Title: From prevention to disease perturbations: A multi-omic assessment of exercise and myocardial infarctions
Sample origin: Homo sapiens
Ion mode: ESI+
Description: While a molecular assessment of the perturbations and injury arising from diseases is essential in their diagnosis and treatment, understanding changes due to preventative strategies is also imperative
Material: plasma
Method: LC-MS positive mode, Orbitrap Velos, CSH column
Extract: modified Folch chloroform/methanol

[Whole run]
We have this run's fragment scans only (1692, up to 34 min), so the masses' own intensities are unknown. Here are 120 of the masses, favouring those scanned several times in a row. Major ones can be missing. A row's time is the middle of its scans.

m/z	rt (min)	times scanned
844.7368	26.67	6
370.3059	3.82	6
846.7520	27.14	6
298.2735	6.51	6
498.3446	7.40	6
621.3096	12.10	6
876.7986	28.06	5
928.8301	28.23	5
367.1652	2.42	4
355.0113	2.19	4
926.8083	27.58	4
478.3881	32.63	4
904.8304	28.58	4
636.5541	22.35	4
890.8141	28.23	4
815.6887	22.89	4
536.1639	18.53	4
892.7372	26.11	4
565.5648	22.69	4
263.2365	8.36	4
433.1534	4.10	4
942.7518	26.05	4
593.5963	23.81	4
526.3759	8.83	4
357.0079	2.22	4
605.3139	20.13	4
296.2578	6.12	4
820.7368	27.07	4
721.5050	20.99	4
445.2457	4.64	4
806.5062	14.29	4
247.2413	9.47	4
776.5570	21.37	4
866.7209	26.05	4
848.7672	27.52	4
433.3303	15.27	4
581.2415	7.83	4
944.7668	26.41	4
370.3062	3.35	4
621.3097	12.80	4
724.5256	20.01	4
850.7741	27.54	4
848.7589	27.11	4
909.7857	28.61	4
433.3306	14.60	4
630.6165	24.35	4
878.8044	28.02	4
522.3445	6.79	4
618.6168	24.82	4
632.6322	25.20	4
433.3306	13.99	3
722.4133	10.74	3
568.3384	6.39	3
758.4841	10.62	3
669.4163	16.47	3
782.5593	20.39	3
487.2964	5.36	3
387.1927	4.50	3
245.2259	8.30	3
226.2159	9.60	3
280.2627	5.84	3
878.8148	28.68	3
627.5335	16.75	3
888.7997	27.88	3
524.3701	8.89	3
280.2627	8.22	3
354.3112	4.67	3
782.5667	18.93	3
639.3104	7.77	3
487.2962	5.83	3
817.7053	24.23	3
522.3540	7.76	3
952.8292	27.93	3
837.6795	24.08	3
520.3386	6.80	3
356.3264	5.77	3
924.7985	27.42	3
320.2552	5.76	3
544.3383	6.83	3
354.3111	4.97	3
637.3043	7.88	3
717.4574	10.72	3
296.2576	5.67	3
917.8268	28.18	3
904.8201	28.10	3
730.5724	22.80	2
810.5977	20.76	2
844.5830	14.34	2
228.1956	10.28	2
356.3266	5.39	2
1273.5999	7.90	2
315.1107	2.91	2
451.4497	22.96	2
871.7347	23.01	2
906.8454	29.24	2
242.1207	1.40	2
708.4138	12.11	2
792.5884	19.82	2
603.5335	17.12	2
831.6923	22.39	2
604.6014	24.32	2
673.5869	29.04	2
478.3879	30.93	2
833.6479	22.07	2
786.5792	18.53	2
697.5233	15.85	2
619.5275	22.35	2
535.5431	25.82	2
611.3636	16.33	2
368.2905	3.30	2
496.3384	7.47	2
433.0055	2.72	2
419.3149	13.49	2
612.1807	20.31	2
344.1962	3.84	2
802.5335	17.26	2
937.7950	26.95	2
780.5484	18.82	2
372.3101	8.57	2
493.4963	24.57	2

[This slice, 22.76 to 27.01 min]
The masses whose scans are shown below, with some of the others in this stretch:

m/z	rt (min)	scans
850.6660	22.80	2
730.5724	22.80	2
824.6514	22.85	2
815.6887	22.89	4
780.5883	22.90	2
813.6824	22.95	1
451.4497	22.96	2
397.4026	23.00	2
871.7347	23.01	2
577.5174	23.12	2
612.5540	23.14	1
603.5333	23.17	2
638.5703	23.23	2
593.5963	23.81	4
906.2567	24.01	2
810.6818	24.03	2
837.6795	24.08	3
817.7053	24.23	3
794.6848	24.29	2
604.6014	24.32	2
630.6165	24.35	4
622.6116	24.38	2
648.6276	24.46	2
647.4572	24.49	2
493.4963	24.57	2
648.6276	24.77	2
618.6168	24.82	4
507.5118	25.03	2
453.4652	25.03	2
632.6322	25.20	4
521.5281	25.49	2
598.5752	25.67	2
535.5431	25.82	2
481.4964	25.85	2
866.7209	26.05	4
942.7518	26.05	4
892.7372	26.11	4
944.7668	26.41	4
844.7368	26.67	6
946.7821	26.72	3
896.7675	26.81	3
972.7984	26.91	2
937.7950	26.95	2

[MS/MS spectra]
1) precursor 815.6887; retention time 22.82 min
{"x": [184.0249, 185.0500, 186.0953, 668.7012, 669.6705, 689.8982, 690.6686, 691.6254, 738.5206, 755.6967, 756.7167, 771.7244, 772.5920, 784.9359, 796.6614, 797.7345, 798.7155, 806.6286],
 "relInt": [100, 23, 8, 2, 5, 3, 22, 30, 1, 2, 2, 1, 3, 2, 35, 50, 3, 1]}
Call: Tentative composition C47H94N2O6P+. What was isolated is the M+2 isotope of that ion.

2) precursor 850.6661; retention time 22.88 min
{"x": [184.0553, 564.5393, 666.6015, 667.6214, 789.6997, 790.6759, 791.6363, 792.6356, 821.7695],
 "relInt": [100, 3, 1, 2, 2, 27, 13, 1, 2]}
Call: Tentative composition C50H93NO7P+. A better scan would help confirm this. Much of the strong signal is not assigned to this ion.

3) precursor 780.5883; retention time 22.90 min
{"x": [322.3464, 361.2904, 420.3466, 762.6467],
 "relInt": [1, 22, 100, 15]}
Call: Tentative composition C45H83NO7P+. A better scan would help confirm this. Estimated probability 0.73.
Peak assignments:
- 420.3466: C26H46NO3+

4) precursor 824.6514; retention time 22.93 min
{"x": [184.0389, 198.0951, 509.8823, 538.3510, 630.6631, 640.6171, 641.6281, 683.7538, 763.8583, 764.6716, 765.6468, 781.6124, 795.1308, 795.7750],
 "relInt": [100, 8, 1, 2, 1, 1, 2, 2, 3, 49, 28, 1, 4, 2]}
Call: Likely formula C48H90NO7P ([M+H]+, ion C48H91NO7P+). A better scan would help confirm this. Estimated probability 0.83.
Peak assignments:
- 184.0389: C11H6NO2+

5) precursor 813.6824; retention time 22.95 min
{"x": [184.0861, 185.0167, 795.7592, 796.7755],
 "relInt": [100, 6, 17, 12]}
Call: Probably SM 42:2;O2, C47H93N2O6P, as [M+H]+. A better scan would help confirm this. Estimated probability 0.82.

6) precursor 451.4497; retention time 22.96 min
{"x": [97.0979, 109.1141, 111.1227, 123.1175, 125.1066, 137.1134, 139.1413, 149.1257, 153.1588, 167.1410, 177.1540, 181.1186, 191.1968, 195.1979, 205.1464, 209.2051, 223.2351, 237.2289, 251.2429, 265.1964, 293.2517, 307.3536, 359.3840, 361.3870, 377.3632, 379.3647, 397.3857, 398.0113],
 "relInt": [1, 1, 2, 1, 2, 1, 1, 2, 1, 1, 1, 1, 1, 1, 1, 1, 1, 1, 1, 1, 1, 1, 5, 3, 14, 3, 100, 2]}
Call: Tentative composition C30H59O2+. Another ion of the same compound would help confirm this. Much of the strong signal is not assigned to this ion.

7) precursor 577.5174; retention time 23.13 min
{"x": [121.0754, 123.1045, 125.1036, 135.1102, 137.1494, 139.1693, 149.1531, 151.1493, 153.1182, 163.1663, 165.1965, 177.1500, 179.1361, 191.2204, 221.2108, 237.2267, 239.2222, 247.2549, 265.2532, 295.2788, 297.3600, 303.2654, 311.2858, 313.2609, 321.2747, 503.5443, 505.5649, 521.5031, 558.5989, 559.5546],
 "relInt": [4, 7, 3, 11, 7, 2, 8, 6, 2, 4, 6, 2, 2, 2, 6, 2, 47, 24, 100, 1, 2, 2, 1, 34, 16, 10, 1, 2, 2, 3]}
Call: Tentative composition C37H69O4+.

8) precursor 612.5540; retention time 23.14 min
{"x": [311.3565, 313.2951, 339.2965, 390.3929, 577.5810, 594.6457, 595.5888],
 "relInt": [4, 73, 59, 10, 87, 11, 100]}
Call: Tentative composition C37H74NO5+. A better scan would help confirm this.

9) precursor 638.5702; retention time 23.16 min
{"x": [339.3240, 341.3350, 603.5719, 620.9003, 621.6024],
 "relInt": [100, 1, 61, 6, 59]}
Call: Tentative composition C39H76NO5+. Much of the strong signal is not assigned to this ion.

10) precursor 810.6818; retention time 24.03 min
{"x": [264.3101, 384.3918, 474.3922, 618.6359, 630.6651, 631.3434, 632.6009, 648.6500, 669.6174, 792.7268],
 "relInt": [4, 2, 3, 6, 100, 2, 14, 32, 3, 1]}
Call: Composition C48H92NO8+; not identified further. Estimated probability 0.98. Class: Sphingolipids. A better scan would help confirm this.

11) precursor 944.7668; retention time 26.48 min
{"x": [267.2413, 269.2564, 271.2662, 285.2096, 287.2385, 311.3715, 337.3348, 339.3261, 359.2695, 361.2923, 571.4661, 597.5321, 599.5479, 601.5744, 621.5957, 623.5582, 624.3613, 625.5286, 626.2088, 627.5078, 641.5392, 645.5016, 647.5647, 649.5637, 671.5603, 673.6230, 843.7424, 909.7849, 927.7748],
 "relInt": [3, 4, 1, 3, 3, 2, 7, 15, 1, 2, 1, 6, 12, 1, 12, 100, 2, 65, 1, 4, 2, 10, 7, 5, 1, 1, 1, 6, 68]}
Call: Composition C61H102NO6+; not identified further. Estimated probability 0.92.
Peak assignments:
- 623.5582: C39H75O5+
- 621.5957: C44H77O+
- 339.3261: C22H43O2+

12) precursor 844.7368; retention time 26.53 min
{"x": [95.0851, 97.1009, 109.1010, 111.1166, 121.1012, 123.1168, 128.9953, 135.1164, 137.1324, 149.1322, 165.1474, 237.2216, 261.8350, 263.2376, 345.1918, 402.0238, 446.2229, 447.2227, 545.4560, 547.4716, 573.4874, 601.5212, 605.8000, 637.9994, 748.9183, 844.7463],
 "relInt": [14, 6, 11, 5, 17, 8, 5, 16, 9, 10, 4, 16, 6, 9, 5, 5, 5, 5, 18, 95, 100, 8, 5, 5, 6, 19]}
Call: Lipid: TG 50:4 (C53H94O6, [M+NH4]+).
Peak assignments:
- 844.7463: C53H98NO6+ (precursor)
- 573.4874: C37H65O4+
- 547.4716: C35H63O4+
- 545.4560: C35H61O4+
- 263.2376: C18H31O+
- 237.2216: C16H29O+
- 149.1322: C11H17+
- 137.1324: C10H17+
- 135.1164: C10H15+
- 123.1168: C9H15+
- 121.1012: C9H13+
- 111.1166: C8H15+
- 109.1010: C8H13+
- 97.1009: C7H13+
- 95.0851: C7H11+

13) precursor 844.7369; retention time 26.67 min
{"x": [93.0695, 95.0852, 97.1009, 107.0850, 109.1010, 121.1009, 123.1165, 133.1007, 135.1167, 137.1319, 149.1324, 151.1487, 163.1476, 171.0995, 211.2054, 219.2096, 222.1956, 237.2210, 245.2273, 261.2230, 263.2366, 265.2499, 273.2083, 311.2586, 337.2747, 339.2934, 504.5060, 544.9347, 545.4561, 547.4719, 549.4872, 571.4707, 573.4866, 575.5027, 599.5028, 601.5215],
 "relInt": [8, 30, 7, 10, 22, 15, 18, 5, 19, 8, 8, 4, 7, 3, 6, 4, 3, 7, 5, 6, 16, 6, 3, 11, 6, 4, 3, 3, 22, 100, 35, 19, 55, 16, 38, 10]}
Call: Lipid: TG 50:4 (C53H94O6, [M+NH4]+).
Peak assignments:
- 599.5028: C39H67O4+
- 575.5027: C37H67O4+
- 573.4866: C37H65O4+
- 571.4707: C37H63O4+
- 549.4872: C35H65O4+
- 547.4719: C35H63O4+
- 545.4561: C35H61O4+
- 337.2747: C21H37O3+
- 311.2586: C19H35O3+
- 263.2366: C18H31O+
- 237.2210: C16H29O+
- 219.2096: C16H27+
- 211.2054: C14H27O+
- 163.1476: C12H19+
- 149.1324: C11H17+
- 137.1319: C10H17+
- 135.1167: C10H15+
- 133.1007: C10H13+
- 123.1165: C9H15+
- 121.1009: C9H13+
- 109.1010: C8H13+
- 107.0850: C8H11+
- 97.1009: C7H13+
- 95.0852: C7H11+
- 93.0695: C7H9+

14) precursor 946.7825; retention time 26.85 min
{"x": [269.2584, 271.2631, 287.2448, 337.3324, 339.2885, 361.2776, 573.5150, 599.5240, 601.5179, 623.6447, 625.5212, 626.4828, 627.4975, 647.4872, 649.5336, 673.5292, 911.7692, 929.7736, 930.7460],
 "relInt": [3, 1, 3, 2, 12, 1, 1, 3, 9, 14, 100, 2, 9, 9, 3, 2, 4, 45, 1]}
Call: Composition C61H104NO6+; not identified further. Estimated probability 1.00. Class: Glycerolipids.
Peak assignments:
- 627.4975: C40H67O5+
- 601.5179: C39H69O4+
- 339.2885: C21H39O3+

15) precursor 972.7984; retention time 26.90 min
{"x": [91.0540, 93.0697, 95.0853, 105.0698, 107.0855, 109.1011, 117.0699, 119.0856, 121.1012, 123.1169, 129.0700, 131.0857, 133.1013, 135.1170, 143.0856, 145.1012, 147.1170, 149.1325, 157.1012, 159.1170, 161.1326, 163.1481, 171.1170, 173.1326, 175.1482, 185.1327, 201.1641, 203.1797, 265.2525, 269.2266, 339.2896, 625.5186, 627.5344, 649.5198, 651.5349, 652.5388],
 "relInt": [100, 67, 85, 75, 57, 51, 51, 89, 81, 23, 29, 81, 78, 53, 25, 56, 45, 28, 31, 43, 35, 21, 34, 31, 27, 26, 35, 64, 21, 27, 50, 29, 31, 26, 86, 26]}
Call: Level 3: TG 60:10 | C63H102O6 | [M+NH4]+.
Peak assignments:
- 651.5349: C43H71O4+
- 649.5198: C43H69O4+
- 627.5344: C41H71O4+
- 625.5186: C41H69O4+
- 339.2896: C21H39O3+
- 269.2266: C20H29+
- 265.2525: C18H33O+
- 203.1797: C15H23+
- 201.1641: C15H21+
- 185.1327: C14H17+
- 175.1482: C13H19+
- 173.1326: C13H17+
- 171.1170: C13H15+
- 163.1481: C12H19+
- 161.1326: C12H17+
- 159.1170: C12H15+
- 157.1012: C12H13+
- 149.1325: C11H17+
- 147.1170: C11H15+
- 145.1012: C11H13+
- 143.0856: C11H11+
- 135.1170: C10H15+
- 133.1013: C10H13+
- 131.0857: C10H11+
- 129.0700: C10H9+
- 123.1169: C9H15+
- 121.1012: C9H13+
- 119.0856: C9H11+
- 117.0699: C9H9+
- 109.1011: C8H13+
- 107.0855: C8H11+
- 105.0698: C8H9+
- 95.0853: C7H11+
- 93.0697: C7H9+
- 91.0540: C7H7+

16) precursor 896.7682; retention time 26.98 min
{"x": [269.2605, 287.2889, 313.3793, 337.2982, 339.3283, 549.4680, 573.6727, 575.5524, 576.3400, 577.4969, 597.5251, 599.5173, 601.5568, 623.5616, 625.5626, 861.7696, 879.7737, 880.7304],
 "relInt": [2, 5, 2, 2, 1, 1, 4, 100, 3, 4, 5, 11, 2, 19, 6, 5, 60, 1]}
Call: Likely formula C57H98O6 ([M+NH4]+, ion C57H102NO6+). Estimated probability 0.90. Class: Glycerolipids.
Peak assignments:
- 623.5616: C39H75O5+
- 597.5251: C40H69O3+
- 577.4969: C40H65O2+
- 575.5524: C42H71+

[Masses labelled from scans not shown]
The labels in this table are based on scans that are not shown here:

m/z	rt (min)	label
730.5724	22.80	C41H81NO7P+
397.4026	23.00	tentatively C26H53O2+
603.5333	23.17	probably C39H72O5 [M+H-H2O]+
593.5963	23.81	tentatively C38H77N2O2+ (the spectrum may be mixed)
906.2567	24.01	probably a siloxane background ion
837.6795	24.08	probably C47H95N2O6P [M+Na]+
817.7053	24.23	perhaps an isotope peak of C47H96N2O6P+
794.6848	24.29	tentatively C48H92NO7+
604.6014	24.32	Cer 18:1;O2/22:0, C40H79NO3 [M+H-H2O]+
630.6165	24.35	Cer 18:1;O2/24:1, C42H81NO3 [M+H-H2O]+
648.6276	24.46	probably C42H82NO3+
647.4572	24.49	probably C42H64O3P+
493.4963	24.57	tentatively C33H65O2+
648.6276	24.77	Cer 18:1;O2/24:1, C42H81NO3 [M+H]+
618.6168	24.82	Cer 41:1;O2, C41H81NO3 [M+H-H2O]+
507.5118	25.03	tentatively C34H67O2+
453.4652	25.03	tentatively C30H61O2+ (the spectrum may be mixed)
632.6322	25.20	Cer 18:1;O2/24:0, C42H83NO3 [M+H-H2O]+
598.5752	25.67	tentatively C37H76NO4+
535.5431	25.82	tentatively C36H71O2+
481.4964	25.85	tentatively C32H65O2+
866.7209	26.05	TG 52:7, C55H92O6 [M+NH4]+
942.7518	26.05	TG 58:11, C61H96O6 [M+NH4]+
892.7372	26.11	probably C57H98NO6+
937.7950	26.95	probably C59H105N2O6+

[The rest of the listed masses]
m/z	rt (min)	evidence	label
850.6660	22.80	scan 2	tentatively C50H93NO7P+ (the spectrum may be mixed)
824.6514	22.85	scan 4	probably C48H90NO7P [M+H]+
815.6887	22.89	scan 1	perhaps an isotope peak of C47H94N2O6P+
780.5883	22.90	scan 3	tentatively C45H83NO7P+
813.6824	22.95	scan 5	likely SM 42:2;O2, C47H93N2O6P [M+H]+
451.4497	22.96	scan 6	tentatively C30H59O2+ (the spectrum may be mixed)
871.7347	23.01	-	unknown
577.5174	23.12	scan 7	tentatively C37H69O4+
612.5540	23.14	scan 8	tentatively C37H74NO5+
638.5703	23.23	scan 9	tentatively C39H76NO5+ (the spectrum may be mixed)
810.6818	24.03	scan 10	probably C48H92NO8+
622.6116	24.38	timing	probably [M+H]+ of the molecule that gives 604.6014 (Cer 18:1;O2/22:0)
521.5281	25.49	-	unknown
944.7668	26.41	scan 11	C61H102NO6+
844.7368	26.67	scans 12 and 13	TG 50:4, C53H94O6 [M+NH4]+
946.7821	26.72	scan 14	C61H104NO6+
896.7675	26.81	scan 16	probably C57H98O6 [M+NH4]+
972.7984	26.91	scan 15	TG 60:10, C63H102O6 [M+NH4]+

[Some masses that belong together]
- At 24.32 min, 2 masses probably come from one molecule, Cer 18:1;O2/22:0 (C40H79NO3): 604.6014 [M+H-H2O]+ and 622.6116 [M+H]+.